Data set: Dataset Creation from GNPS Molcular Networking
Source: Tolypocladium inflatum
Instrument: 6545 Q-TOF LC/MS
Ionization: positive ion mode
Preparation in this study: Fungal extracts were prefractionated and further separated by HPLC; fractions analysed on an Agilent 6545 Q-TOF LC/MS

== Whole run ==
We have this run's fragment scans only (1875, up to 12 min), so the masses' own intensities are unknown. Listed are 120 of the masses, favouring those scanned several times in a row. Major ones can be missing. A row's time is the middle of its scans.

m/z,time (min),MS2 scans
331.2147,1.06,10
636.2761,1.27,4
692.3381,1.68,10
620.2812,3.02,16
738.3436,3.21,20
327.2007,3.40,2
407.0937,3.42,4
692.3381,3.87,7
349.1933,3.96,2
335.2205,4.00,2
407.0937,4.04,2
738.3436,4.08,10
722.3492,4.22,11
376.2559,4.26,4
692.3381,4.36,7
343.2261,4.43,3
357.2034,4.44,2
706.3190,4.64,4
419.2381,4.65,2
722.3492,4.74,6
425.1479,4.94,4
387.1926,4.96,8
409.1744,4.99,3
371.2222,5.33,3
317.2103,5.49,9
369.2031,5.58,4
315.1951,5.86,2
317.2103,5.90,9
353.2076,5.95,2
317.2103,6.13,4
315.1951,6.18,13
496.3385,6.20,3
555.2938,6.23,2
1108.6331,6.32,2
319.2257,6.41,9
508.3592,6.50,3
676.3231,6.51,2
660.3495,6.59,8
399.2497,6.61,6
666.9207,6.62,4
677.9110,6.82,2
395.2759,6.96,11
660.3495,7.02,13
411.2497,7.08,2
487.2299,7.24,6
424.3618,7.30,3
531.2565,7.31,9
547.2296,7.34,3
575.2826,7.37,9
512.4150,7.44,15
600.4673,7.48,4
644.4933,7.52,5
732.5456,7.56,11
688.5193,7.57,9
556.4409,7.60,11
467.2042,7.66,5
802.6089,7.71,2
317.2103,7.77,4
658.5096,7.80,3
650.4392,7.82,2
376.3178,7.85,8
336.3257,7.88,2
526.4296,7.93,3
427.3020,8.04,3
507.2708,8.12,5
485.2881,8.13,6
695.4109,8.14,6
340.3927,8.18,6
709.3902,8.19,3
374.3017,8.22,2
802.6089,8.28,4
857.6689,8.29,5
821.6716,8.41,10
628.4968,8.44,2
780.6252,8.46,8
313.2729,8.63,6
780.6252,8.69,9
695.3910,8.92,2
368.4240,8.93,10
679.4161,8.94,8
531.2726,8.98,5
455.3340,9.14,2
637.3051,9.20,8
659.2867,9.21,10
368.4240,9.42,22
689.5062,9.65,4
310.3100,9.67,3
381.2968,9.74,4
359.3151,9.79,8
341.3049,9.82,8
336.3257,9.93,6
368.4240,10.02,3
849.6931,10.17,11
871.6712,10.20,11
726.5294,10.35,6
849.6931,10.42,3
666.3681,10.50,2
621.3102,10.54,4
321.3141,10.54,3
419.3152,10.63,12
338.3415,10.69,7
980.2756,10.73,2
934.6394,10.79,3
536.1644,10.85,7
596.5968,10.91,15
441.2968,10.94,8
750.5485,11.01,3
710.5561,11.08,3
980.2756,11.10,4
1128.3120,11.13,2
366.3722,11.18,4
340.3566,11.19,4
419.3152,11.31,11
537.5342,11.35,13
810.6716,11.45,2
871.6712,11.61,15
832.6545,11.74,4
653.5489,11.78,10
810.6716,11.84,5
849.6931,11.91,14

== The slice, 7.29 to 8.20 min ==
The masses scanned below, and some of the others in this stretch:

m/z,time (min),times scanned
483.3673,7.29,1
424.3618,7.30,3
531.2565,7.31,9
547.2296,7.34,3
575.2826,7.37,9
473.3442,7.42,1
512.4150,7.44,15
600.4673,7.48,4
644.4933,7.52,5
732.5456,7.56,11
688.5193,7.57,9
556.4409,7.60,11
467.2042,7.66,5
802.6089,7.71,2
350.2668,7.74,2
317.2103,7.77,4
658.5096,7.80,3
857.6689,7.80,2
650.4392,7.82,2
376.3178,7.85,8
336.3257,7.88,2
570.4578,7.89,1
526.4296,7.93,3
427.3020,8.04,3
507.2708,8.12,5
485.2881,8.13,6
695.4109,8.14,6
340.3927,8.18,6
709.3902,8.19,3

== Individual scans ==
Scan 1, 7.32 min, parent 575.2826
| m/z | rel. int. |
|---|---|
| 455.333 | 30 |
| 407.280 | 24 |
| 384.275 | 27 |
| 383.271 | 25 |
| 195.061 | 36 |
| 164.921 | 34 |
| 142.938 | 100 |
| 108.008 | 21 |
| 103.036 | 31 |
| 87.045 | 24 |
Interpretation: By mass alone: 87.045 C4H7O2+. No confident formula. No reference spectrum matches.

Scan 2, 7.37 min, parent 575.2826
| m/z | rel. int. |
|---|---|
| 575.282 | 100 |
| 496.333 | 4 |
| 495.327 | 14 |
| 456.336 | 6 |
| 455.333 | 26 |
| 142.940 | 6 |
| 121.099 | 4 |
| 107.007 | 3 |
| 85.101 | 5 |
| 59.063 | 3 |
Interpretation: Precursor loses SO3 to 495.327. By mass alone: 85.101 C6H13+. No confident formula. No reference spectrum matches.

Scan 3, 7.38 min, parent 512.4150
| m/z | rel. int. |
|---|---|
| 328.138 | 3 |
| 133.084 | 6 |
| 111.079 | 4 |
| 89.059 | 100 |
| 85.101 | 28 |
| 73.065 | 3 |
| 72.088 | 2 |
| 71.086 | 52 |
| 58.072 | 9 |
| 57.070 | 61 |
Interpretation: Tentatively Dodecylheptaglycol, CCCCCCCCCCCCOCCOCCOCCOCCOCCOCCOCCO or a related isomer (C26H54O8, [M+NH4]+).
Peaks:
57.070 = C4H9+
71.086 = C5H11+
85.101 = C6H13+
89.059 = C4H9O2+

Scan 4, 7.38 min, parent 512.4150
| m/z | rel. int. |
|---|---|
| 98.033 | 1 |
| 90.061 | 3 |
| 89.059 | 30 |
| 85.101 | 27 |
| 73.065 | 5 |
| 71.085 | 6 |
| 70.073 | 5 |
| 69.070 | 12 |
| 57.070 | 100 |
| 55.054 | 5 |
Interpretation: Best ion formula, uncertain: C26H58NO8+.
Peaks:
55.054 = C4H7+
57.070 = C4H9+
69.070 = C5H9+
71.085 = C5H11+
73.065 = C4H9O+
85.101 = C6H13+
89.059 = C4H9O2+
Ranked candidates for C26H54O8 [M+NH4]+:
Dodecylheptaglycol, CCCCCCCCCCCCOCCOCCOCCOCCOCCOCCOCCO 31%
CC(C)(C)CCOCCOCCOCCOCCOCCOCCOCCOCCC(C)(C)C 3%
none of these 66%

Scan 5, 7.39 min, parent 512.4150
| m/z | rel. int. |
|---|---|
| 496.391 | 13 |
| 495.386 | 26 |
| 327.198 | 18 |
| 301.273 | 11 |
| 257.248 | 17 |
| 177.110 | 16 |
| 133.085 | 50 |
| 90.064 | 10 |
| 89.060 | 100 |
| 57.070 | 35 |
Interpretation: Tentatively Dodecylheptaglycol, CCCCCCCCCCCCOCCOCCOCCOCCOCCOCCOCCO or a related isomer (C26H54O8, [M+NH4]+).
Peaks:
57.070 = C4H9+
89.060 = C4H9O2+
133.085 = C6H13O3+
257.248 = C16H33O2+
495.386 = C26H55O8+ loss of NH3

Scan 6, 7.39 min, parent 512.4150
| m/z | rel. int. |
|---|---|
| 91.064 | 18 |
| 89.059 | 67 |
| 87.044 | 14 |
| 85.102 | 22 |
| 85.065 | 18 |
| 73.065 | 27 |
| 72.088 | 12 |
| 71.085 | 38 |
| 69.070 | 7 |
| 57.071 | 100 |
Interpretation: Tentatively Dodecylheptaglycol, CCCCCCCCCCCCOCCOCCOCCOCCOCCOCCOCCO or a related isomer (C26H54O8, [M+NH4]+).
Peaks:
57.071 = C4H9+
69.070 = C5H9+
71.085 = C5H11+
73.065 = C4H9O+
85.065 = C5H9O+
87.044 = C4H7O2+
89.059 = C4H9O2+

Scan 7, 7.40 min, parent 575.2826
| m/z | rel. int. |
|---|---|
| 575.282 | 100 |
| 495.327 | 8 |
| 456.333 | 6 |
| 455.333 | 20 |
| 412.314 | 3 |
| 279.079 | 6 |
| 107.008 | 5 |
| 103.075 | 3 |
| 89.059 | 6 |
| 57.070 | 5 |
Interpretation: Precursor loses SO3 to 495.327. By mass alone: 89.059 C4H9O2+, 57.070 C4H9+. Commonly read as 89.059 (polyethylene glycol unit), though other structures fit. No confident formula. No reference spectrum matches.

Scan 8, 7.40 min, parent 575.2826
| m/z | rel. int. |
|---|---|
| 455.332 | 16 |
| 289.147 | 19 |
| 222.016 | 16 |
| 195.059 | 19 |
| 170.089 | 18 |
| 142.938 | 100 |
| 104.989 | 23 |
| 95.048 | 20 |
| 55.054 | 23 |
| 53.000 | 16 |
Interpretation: By mass alone: 55.054 C4H7+. No confident formula. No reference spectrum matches.

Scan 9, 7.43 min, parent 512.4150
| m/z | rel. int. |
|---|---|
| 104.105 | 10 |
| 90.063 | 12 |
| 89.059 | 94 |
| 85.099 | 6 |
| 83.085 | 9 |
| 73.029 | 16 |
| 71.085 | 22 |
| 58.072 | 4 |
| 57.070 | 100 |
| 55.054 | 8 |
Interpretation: Tentatively Dodecylheptaglycol, CCCCCCCCCCCCOCCOCCOCCOCCOCCOCCOCCO or a related isomer (C26H54O8, [M+NH4]+). Class: Organooxygen compounds.
Peaks:
55.054 = C4H7+
57.070 = C4H9+
71.085 = C5H11+
73.029 = C3H5O2+
83.085 = C6H11+
89.059 = C4H9O2+

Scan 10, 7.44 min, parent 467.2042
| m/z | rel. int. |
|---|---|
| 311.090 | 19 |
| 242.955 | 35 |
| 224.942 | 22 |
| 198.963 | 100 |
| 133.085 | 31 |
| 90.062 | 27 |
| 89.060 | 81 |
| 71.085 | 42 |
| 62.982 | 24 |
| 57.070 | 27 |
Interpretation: By mass alone: 89.060 C4H9O2+, 71.085 C5H11+, 57.070 C4H9+. Commonly read as 89.060 (polyethylene glycol unit), though other structures fit. No confident formula. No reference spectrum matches.

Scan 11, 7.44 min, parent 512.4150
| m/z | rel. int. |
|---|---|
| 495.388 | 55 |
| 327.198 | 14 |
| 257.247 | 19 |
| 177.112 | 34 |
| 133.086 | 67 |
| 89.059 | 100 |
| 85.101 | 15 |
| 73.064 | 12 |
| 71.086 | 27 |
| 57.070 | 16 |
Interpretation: Tentatively Dodecylheptaglycol, CCCCCCCCCCCCOCCOCCOCCOCCOCCOCCOCCO or a related isomer (C26H54O8, [M+NH4]+).
Peaks:
57.070 = C4H9+
71.086 = C5H11+
73.064 = C4H9O+
85.101 = C6H13+
89.059 = C4H9O2+
133.086 = C6H13O3+
177.112 = C8H17O4+
257.247 = C16H33O2+
495.388 = C26H55O8+ loss of NH3

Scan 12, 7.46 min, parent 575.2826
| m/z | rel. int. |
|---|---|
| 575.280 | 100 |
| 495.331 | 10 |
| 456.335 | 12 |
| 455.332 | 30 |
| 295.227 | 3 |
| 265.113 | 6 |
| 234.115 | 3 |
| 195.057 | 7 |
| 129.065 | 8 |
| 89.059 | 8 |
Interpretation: By mass alone: 129.065 C5H9N2O2+, 89.059 C4H9O2+. Commonly read as 89.059 (polyethylene glycol unit), though other structures fit. No confident formula. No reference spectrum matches.

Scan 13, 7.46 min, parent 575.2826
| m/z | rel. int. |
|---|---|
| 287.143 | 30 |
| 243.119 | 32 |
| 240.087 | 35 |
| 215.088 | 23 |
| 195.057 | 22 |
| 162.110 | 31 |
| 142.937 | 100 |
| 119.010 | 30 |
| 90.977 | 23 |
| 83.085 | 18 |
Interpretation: By mass alone: 83.085 C6H11+. No confident formula. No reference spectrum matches.

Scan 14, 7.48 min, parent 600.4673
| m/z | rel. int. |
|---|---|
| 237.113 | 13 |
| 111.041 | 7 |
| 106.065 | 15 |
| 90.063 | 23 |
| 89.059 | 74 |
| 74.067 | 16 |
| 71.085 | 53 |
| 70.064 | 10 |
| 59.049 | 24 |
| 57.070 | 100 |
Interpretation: Likely Polidocanol, CCCCCCCCCCCCOCCOCCOCCOCCOCCOCCOCCOCCOCCO or a close isomer (C30H62O10, [M+NH4]+).
Peaks:
57.070 = C4H9+
59.049 = C3H7O+
71.085 = C5H11+
89.059 = C4H9O2+
237.113 = C13H17O4+

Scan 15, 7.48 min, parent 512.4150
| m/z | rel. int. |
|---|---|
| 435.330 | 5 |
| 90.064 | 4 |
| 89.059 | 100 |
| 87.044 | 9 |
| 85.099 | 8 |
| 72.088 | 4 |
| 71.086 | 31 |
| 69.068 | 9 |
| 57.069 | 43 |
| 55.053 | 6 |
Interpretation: Tentatively Dodecylheptaglycol, CCCCCCCCCCCCOCCOCCOCCOCCOCCOCCOCCO or a related isomer (C26H54O8, [M+NH4]+). Class: Organooxygen compounds.
Peaks:
55.053 = C4H7+
57.069 = C4H9+
71.086 = C5H11+
87.044 = C4H7O2+
89.059 = C4H9O2+
435.330 = C23H47O7+

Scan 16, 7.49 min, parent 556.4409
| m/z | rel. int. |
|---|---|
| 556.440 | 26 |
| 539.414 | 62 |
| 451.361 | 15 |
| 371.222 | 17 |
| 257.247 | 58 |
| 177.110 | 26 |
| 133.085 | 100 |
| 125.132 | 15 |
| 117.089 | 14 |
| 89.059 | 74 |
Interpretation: Tentatively Octaethylene glycol monododecyl ether, CCCCCCCCCCCCOCCOCCOCCOCCOCCOCCOCCOCCO or a related isomer (C28H58O9, [M+NH4]+).
Peaks:
89.059 = C4H9O2+
125.132 = C9H17+
133.085 = C6H13O3+
257.247 = C16H33O2+
451.361 = C24H51O7+
539.414 = C28H59O9+ loss of NH3
556.440 = C28H62NO9+ (precursor)

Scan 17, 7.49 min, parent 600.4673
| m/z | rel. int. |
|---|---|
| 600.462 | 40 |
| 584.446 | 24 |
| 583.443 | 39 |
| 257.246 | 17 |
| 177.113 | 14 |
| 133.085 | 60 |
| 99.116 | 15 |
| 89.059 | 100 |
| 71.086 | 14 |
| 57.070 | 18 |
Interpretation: [M+NH4]+ of C30H62O10. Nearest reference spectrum Polidocanol, C(COCCOCCO)OCCOCCOCCOCCOCCOCCOCCCCCCCCCCCC; the fit is partial, so an isomer is as likely. Branching and double-bond position are not determined by this spectrum.
Peaks:
57.070 = C4H9+
71.086 = C5H11+
89.059 = C4H9O2+
133.085 = C6H13O3+
177.113 = C8H17O4+
257.246 = C16H33O2+
600.462 = C30H66NO10+ (precursor)

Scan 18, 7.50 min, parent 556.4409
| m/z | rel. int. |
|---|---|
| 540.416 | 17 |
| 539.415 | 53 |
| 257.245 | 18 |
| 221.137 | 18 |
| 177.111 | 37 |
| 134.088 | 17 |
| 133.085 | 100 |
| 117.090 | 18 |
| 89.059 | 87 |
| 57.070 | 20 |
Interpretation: Tentatively Octaethylene glycol monododecyl ether, CCCCCCCCCCCCOCCOCCOCCOCCOCCOCCOCCOCCO or a related isomer (C28H58O9, [M+NH4]+). Class: Organooxygen compounds.
Peaks:
57.070 = C4H9+
89.059 = C4H9O2+
117.090 = C6H13O2+
133.085 = C6H13O3+
177.111 = C8H17O4+
221.137 = C10H21O5+
539.415 = C28H59O9+ loss of NH3

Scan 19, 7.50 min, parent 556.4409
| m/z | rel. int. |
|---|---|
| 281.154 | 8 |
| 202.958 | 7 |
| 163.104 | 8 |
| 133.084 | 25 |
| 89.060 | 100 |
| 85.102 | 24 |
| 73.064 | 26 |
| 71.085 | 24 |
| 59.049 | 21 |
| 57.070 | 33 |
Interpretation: Likely Octaethylene glycol monododecyl ether, CCCCCCCCCCCCOCCOCCOCCOCCOCCOCCOCCOCCO or a close isomer (C28H58O9, [M+NH4]+).
Peaks:
57.070 = C4H9+
59.049 = C3H7O+
71.085 = C5H11+
73.064 = C4H9O+
85.102 = C6H13+
89.060 = C4H9O2+

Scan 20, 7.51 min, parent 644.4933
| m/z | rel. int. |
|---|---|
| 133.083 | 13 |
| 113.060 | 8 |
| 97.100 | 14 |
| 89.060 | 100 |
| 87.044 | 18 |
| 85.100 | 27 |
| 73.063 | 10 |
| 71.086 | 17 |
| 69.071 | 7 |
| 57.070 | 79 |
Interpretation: Tentatively CCCCCCCCCCCCOCCOCCOCCOCCOCCOCCOCCOCCOCCOCCO or a related isomer (C32H66O11, [M+NH4]+).
Peaks:
57.070 = C4H9+
69.071 = C5H9+
71.086 = C5H11+
85.100 = C6H13+
87.044 = C4H7O2+
89.060 = C4H9O2+
113.060 = C6H9O2+

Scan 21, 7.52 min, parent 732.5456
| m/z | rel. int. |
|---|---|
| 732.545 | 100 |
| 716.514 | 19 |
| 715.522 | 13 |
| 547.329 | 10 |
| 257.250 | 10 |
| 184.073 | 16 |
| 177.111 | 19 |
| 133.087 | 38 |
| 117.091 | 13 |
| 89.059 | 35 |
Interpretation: By mass alone: 89.059 C4H9O2+. Commonly read as 89.059 (polyethylene glycol unit), though other structures fit. No confident formula. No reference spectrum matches.

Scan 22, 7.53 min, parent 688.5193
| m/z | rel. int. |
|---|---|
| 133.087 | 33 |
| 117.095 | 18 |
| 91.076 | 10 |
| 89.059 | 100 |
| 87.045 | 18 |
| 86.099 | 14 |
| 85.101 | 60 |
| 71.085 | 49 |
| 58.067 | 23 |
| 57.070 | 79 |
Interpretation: Tentatively CCCCCCCCCCCCOCCOCCOCCOCCOCCOCCOCCOCCOCCOCCOCCO or a related isomer (C34H70O12, [M+NH4]+).
Peaks:
57.070 = C4H9+
71.085 = C5H11+
85.101 = C6H13+
89.059 = C4H9O2+
91.076 = C4H11O2+

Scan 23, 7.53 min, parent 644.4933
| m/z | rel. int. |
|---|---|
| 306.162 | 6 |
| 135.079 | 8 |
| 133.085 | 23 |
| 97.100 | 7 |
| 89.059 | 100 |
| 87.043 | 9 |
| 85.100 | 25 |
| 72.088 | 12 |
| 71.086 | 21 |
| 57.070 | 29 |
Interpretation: Tentatively CCCCCCCCCCCCOCCOCCOCCOCCOCCOCCOCCOCCOCCOCCO or a related isomer (C32H66O11, [M+NH4]+). Class: Organooxygen compounds.
Peaks:
57.070 = C4H9+
71.086 = C5H11+
85.100 = C6H13+
87.043 = C4H7O2+
89.059 = C4H9O2+
135.079 = C9H11O+

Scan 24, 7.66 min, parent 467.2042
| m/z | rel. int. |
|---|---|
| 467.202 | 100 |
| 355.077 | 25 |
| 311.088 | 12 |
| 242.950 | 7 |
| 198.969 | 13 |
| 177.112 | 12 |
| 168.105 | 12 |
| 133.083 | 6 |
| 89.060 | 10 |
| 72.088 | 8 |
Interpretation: Best ion formula, uncertain: C25H32NaO7+. A better scan would help confirm this.

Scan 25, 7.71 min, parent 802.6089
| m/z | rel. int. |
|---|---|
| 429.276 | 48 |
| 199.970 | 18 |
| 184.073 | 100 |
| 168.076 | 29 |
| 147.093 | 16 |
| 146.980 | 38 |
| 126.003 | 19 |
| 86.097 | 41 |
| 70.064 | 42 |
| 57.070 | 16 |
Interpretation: By mass alone: 168.076 C7H10N3O2+, 86.097 C5H12N+, 70.064 C4H8N+, 57.070 C4H9+. Commonly read as 70.064 (proline immonium), though other structures fit. No confident formula. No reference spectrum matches.

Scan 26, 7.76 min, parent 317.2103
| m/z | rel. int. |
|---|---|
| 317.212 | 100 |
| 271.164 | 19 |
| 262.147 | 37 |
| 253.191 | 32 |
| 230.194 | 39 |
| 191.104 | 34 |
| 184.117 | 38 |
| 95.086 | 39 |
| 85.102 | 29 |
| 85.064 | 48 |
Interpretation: Ion formula C20H29O3+; adduct and structure open. Much of the strong signal is not assigned to this ion.

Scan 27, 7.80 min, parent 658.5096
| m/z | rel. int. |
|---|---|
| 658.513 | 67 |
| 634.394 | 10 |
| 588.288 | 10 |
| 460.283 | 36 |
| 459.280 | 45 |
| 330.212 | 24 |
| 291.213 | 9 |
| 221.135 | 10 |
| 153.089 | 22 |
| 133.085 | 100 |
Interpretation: Best ion formula, uncertain: C33H72NO11+. A better scan would help confirm this.

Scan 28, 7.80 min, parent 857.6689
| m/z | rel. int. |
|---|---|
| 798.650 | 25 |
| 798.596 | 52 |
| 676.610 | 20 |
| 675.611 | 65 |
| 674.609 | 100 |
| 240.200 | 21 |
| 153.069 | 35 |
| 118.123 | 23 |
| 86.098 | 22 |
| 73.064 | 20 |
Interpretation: Ion formula C46H95N2NaO8P+; adduct and structure open. A better scan would help confirm this.
Peaks:
73.064 = C4H9O+
118.123 = C6H16NO+
798.596 = C43H86NNaO8P+ loss of C3H9N

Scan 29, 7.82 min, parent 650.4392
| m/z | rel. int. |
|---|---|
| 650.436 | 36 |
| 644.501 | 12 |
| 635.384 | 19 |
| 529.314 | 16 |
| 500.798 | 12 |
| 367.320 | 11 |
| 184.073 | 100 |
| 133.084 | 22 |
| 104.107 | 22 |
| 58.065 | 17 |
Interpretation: Probably PC 25:1;O, C33H64NO9P, as [M+H]+.
Peaks:
58.065 = C3H8N+
104.107 = C5H14NO+
184.073 = C5H15NO4P+
367.320 = C23H43O3+
650.436 = C33H65NO9P+ (precursor)

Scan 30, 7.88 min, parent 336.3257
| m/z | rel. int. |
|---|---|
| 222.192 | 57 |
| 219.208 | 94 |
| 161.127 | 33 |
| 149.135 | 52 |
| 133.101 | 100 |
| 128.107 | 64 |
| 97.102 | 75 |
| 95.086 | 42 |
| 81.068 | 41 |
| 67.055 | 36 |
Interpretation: Best ion formula, uncertain: C22H42NO+.

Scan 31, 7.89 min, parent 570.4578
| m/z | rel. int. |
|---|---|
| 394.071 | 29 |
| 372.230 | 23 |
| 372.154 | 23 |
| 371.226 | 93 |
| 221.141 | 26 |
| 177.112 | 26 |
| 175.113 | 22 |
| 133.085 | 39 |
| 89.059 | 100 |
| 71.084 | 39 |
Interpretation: Ion formula C29H64NO9+; adduct and structure open. Class: Organooxygen compounds.
Peaks:
89.059 = C4H9O2+
133.085 = C6H13O3+
177.112 = C8H17O4+
221.141 = C13H19NO2+•
371.226 = C16H35O9+

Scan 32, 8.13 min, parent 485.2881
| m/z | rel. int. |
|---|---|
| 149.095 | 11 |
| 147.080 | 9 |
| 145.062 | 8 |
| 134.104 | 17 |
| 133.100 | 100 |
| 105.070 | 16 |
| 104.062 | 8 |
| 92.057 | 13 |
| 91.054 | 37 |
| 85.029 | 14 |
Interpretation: [M+H]+ of C29H40O6; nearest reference CCCc1ccc(C2OC(C(O)CO)C3OC(c4ccc(CCC)cc4)OC(CCC)C3O2)cc1, or a close isomer.
Peaks:
91.054 = C7H7+
105.070 = C8H9+
133.100 = C10H13+
147.080 = C10H11O+
149.095 = C10H13O+

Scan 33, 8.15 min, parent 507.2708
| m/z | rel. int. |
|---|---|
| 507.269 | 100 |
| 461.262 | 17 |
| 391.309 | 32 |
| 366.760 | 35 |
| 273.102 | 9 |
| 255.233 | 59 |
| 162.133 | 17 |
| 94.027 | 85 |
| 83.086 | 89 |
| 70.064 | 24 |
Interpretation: Elutes with scan 32, and the two masses fit one molecule, C29H40O6, as [M+H]+ there and [M+Na]+ here. From this scan alone: By mass alone: 83.086 C6H11+, 70.064 C4H8N+. Commonly read as 70.064 (proline immonium), though other structures fit. No confident formula. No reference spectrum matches.

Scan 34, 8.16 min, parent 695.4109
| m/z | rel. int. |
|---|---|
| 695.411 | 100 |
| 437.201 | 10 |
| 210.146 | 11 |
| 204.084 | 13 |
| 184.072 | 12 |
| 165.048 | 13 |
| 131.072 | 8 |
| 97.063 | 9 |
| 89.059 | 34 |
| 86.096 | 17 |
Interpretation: By mass alone: 86.096 C5H12N+. No confident formula. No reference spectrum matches.

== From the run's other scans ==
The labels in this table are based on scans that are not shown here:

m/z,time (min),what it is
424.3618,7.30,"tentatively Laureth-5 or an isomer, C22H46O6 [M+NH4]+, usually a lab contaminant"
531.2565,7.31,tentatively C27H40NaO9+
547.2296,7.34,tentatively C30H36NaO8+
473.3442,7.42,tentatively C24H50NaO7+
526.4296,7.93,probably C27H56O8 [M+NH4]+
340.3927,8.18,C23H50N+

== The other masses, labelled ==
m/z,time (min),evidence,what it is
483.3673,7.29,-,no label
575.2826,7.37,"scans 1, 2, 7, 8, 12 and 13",no label
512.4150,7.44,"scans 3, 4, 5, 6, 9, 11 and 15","tentatively Dodecylheptaglycol or an isomer, C26H54O8 [M+NH4]+, usually a lab contaminant"
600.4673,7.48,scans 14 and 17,"likely Polidocanol or an isomer, C30H62O10 [M+NH4]+, usually a lab contaminant"
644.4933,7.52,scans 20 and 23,"tentatively CCCCCCCCCCCCOCCOCCOCCOCCOCCOCCOCCOCCOCCOCCO or an isomer, C32H66O11 [M+NH4]+, usually a lab contaminant"
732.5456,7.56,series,"probably an ethoxylated polymer, one of a series with steps of C2H4O"
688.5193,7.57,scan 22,"tentatively CCCCCCCCCCCCOCCOCCOCCOCCOCCOCCOCCOCCOCCOCCOCCO or an isomer, C34H70O12 [M+NH4]+, usually a lab contaminant"
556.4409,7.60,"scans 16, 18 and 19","likely Octaethylene glycol monododecyl ether or an isomer, C28H58O9 [M+NH4]+, usually a lab contaminant"
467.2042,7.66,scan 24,tentatively C25H32NaO7+
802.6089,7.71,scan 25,no label
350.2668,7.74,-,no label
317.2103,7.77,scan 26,probably C20H29O3+ (the spectrum may be mixed)
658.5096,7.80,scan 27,tentatively C33H72NO11+
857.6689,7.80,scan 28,probably C46H95N2NaO8P+
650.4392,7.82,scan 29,"likely PC 25:1;O, C33H64NO9P [M+H]+"
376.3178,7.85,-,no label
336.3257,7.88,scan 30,tentatively C22H42NO+
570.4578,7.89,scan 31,C29H64NO9+
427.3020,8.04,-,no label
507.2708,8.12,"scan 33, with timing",probably [M+Na]+ of the molecule that gives 485.2881 (C29H40O6)
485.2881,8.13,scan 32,"tentatively CCCc1ccc(C2OC(C(O)CO)C3OC(c4ccc(CCC)cc4)OC(CCC)C3O2)cc1 or an isomer, C29H40O6 [M+H]+"
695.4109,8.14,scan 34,no label
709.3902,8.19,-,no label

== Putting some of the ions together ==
- At 8.13 min, 2 masses probably come from one molecule, tentatively CCCc1ccc(C2OC(C(O)CO)C3OC(c4ccc(CCC)cc4)OC(CCC)C3O2)cc1 or an isomer (C29H40O6): 485.2881 [M+H]+ and 507.2708 [M+Na]+.